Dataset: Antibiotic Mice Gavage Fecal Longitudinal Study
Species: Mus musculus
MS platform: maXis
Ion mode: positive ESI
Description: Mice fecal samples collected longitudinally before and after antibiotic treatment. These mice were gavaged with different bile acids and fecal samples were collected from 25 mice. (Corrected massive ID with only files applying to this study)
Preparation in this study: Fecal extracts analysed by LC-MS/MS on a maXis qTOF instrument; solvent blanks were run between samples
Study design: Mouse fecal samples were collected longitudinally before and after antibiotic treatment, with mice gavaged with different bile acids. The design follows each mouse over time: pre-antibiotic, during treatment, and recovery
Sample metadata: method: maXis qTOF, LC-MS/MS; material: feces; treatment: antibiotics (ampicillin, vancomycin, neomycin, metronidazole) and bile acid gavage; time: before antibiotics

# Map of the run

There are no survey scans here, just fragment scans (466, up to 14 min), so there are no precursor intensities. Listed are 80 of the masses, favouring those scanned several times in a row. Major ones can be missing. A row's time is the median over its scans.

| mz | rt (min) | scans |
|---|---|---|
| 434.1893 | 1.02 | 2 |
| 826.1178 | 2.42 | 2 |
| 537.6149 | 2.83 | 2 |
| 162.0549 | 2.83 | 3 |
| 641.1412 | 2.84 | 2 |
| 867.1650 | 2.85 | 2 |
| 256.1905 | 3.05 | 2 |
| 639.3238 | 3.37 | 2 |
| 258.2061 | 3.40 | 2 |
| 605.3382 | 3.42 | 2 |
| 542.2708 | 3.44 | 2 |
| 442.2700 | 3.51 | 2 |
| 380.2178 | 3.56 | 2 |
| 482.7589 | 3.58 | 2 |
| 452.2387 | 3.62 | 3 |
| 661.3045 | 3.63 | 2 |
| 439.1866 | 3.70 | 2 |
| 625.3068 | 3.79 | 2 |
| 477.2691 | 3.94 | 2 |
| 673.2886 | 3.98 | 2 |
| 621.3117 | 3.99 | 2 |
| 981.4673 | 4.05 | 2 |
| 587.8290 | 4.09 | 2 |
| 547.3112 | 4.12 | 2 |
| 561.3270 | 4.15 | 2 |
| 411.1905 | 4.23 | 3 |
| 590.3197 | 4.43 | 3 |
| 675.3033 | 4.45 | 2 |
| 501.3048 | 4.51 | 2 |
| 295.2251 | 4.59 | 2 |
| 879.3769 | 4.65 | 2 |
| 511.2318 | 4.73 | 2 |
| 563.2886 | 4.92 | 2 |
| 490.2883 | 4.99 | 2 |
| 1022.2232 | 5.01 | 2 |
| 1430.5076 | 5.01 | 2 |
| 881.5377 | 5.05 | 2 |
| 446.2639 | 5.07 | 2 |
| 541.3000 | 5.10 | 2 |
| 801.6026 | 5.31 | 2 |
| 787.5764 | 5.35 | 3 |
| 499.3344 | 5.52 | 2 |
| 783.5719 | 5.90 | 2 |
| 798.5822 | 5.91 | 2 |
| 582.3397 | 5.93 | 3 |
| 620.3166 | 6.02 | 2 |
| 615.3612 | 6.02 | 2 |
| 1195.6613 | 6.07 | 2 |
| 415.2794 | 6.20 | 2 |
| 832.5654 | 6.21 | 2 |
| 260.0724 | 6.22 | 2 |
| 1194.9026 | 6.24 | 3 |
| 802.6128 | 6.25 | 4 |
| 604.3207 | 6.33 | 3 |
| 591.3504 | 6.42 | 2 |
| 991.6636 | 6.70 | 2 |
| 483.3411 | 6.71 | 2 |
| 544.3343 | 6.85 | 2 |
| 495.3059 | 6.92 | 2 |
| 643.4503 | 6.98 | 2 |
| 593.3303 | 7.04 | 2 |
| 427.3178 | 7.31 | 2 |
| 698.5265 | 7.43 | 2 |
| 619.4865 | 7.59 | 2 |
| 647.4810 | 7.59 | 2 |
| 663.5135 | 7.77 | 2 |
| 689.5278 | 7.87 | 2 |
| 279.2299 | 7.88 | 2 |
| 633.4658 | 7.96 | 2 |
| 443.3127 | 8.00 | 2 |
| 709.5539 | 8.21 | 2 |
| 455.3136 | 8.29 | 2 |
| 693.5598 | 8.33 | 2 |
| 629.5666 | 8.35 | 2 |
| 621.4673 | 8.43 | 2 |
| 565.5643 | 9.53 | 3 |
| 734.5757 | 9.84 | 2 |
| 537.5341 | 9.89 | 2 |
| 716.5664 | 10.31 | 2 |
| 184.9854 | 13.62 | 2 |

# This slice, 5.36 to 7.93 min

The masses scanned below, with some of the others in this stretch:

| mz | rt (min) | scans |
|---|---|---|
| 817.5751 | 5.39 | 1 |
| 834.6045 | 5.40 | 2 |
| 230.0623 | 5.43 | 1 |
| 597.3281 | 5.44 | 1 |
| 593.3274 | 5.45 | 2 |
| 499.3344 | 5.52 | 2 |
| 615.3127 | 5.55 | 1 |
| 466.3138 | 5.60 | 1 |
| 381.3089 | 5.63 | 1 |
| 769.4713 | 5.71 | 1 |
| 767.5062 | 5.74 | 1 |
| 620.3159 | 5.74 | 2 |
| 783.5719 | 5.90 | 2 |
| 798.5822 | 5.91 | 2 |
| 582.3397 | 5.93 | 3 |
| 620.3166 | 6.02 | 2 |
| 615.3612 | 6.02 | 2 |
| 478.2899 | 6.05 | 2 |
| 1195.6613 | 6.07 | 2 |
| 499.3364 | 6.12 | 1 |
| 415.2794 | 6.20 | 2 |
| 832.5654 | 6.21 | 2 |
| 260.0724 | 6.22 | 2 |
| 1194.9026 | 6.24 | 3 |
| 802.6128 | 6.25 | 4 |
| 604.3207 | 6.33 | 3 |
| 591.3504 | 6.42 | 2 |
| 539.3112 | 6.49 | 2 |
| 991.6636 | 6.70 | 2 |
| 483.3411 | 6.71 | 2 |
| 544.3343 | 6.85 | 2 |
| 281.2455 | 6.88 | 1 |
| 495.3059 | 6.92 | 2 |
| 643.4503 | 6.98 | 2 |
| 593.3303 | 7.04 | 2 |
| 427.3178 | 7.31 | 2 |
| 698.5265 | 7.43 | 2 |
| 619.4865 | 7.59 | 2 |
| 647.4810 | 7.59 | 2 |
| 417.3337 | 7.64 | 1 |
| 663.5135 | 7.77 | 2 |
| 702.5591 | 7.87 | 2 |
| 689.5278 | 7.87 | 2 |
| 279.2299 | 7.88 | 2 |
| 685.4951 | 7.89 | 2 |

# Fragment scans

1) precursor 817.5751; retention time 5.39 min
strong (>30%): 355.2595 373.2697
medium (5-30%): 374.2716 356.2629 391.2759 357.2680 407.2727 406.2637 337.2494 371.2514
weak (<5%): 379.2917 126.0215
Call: Composition C48H81O10+; not identified further. A better scan would help confirm this. Some main peaks are unassigned, so the spectrum may be mixed.

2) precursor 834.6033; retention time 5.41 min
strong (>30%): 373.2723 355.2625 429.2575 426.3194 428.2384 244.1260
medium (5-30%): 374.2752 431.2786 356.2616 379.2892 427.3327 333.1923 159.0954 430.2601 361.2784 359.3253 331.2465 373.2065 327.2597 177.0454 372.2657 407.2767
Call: Best ion formula, uncertain: C48H84NO10+. Another ion of the same compound would help confirm this.

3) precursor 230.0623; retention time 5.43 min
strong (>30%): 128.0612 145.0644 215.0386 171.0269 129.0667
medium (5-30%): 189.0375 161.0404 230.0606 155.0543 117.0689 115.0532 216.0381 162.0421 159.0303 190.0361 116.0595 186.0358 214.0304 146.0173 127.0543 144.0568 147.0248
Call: Fragment formulas: 189.0375 C11H9OS+, 171.0269 C11H7S+, 145.0644 C10H9O+. Tentatively 2,4-dimethylbenzo[e][1,3]benzothiazol-5-ol, Cc1nc2c(s1)c(C)c(O)c1ccccc12 (C13H11NOS, [M+H]+).
Chance of each structure for C13H11NOS [M+H]+:
  0.50 2,4-dimethylbenzo[e][1,3]benzothiazol-5-ol, Cc1nc2c(s1)c(C)c(O)c1ccccc12
  0.50 other

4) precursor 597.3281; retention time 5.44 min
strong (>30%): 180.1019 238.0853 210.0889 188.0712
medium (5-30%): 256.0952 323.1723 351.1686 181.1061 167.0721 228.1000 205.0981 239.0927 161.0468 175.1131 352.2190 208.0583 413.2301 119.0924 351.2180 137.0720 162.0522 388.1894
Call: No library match. No formula scored well.

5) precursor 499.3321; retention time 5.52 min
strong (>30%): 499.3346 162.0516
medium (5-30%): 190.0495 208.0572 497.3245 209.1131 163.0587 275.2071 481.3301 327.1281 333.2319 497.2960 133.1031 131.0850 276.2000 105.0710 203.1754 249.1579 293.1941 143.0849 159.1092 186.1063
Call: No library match. No formula scored well. Low-mass fragments fit 143.0849 C11H11+, 131.0850 C10H11+.

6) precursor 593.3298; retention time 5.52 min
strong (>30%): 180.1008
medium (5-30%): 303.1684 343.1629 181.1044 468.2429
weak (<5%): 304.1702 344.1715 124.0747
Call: Assigned product ions: 303.1684 C17H23N2O3+, 180.1008 C10H14NO2+, 124.0747 C7H10NO+. Tentatively Urobilinogen, CCC1=C(C)C(Cc2[nH]c(Cc3[nH]c(CC4NC(=O)C(C)=C4CC)c(C)c3CCC(=O)O)c(CCC(=O)O)c2C)NC1=O (C33H44N4O6, [M+H]+). Likely class: Tetrapyrroles and derivatives.
Chance of each structure for C33H44N4O6 [M+H]+:
  0.69 Urobilinogen, CCC1=C(C)C(Cc2[nH]c(Cc3[nH]c(CC4NC(=O)C(C)=C4CC)c(C)c3CCC(=O)O)c(CCC(=O)O)c2C)NC1=O
  0.06 CCC1=C(C)C(Cc2[nH]c(Cc3[nH]c(CC4NC(=O)C(CC)=C4C)c(C)c3CCC(=O)O)c(CCC(=O)O)c2C)NC1=O
  0.25 other

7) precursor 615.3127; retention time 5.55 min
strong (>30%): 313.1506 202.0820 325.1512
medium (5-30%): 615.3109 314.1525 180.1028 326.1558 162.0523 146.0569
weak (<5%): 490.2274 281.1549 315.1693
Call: Peaks explained: 490.2274 C26H33N3NaO5+, 281.1549 C19H21O2+, 202.0820 C7H12N3O4+, 162.0523 C7H9NNaO2+, 146.0569 C7H9NNaO+. Likely Urobilinogen, CCC1=C(C)C(Cc2[nH]c(Cc3[nH]c(CC4NC(=O)C(C)=C4CC)c(C)c3CCC(=O)O)c(CCC(=O)O)c2C)NC1=O (C33H44N4O6, [M+Na]+).
Chance of each structure for C33H44N4O6 [M+Na]+:
  0.71 Urobilinogen, CCC1=C(C)C(Cc2[nH]c(Cc3[nH]c(CC4NC(=O)C(C)=C4CC)c(C)c3CCC(=O)O)c(CCC(=O)O)c2C)NC1=O
  0.08 CCC1=C(C)C(Cc2[nH]c(Cc3[nH]c(CC4NC(=O)C(CC)=C4C)c(C)c3CCC(=O)O)c(CCC(=O)O)c2C)NC1=O
  0.21 other

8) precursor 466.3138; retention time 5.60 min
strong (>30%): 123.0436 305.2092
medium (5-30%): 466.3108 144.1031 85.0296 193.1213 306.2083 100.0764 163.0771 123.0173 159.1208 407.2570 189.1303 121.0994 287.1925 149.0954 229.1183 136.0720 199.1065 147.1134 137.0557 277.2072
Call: Best ion formula, uncertain: C26H44NO6+. A better scan would help confirm this.

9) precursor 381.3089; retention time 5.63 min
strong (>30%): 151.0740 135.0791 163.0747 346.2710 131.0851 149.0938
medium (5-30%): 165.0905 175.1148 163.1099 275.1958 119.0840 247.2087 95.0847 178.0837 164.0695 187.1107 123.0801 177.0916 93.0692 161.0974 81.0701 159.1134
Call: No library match. No formula scored well. Mass differences fit H2O + NH3 to 346.2710. Low-mass fragments fit 131.0851 C10H11+, 95.0847 C7H11+, 93.0692 C7H9+, 81.0701 C6H9+.

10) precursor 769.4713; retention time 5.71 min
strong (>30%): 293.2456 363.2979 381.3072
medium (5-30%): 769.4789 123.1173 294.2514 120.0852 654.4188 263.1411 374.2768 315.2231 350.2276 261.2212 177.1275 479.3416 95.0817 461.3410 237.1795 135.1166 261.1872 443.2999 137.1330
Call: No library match. No formula scored well. Low-mass fragments fit 137.1330 C10H17+, 135.1166 C10H15+, 123.1173 C9H15+.

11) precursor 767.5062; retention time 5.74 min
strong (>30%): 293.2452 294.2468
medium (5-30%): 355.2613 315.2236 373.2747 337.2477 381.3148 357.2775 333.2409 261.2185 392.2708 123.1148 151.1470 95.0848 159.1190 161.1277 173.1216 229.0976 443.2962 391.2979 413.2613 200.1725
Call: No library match. No formula scored well. Low-mass fragments fit 95.0848 C7H11+.

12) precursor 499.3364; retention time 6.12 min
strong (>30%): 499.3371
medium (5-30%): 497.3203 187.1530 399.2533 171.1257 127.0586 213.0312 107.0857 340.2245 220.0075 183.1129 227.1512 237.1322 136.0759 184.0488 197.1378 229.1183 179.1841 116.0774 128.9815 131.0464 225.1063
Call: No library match. No formula scored well. Low-mass fragments fit 136.0759 C8H10NO+, 107.0857 C8H11+. Possible markers: 136.0759 (tyrosine immonium).

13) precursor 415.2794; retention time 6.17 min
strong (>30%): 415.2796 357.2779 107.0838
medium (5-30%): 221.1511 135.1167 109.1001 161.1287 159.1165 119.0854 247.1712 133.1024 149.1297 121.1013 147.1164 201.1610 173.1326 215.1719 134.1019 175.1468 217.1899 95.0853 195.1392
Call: Fragments: 221.1511 C12H22NaO2+, 159.1165 C12H15+, 135.1167 C10H15+, 121.1013 C9H13+, 119.0854 C9H11+, 109.1001 C8H13+. Best ion formula, uncertain: C24H40NaO4+. Likely class: Steroids and steroid derivatives.

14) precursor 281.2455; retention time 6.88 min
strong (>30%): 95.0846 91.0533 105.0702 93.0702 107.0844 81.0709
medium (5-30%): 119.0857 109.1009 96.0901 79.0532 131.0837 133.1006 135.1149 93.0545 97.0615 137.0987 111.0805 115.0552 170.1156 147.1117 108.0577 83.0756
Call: Assigned product ions: 105.0702 C8H9+, 95.0846 C7H11+, 91.0533 C7H7+. Tentatively the lipid FA 18:2 (C18H32O2, [M+H]+).

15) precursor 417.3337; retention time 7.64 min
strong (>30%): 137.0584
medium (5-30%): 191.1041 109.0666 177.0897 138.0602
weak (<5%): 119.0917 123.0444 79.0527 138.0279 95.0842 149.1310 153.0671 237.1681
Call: Composition C27H45O3+; not identified further. A better scan would help confirm this.

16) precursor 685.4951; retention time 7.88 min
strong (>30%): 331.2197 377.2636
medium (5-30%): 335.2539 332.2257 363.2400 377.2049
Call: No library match. Ranked ion formulas (unconfirmed): C35H70N2NaO9+ 0.12.

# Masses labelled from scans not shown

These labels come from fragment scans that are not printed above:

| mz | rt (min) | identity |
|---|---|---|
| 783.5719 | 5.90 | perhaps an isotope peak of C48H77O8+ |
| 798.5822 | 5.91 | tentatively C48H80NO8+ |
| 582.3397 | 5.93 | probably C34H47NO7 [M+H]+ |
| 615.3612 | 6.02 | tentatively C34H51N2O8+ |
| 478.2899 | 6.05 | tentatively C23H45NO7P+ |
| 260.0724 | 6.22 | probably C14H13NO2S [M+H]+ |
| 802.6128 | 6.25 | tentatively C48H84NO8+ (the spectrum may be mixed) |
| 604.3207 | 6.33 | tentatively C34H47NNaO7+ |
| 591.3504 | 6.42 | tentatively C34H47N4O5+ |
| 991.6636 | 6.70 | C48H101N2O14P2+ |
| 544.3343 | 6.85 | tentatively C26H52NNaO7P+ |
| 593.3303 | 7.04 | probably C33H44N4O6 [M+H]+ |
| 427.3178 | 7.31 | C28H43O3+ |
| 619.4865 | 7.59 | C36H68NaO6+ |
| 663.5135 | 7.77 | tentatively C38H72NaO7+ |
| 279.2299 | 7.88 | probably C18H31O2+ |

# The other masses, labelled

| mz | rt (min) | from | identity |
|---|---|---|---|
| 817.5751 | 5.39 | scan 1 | probably C48H81O10+ (the spectrum may be mixed) |
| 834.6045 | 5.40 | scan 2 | tentatively C48H84NO10+ |
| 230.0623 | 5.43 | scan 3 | tentatively 2,4-dimethylbenzo[e][1,3]benzothiazol-5-ol, C13H11NOS [M+H]+ |
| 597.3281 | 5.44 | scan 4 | unlabelled |
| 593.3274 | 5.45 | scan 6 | tentatively Urobilinogen, C33H44N4O6 [M+H]+ |
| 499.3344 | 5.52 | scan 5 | unlabelled |
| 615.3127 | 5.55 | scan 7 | likely Urobilinogen, C33H44N4O6 [M+Na]+ |
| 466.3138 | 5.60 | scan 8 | tentatively C26H44NO6+ |
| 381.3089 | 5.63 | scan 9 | unlabelled |
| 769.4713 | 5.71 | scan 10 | unlabelled |
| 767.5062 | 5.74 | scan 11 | unlabelled |
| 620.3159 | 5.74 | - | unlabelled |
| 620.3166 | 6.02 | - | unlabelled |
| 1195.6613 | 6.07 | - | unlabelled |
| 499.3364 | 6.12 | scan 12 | unlabelled |
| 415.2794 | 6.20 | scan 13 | tentatively C24H40NaO4+ |
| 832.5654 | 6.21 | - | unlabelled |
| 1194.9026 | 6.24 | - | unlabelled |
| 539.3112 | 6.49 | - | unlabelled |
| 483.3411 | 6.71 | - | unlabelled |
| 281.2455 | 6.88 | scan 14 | tentatively FA 18:2, C18H32O2 [M+H]+ |
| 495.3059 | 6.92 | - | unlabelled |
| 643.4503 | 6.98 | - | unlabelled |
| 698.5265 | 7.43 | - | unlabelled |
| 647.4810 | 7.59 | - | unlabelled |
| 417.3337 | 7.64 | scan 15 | probably C27H45O3+ |
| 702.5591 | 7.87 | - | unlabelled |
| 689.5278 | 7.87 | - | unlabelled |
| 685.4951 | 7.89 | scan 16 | unlabelled |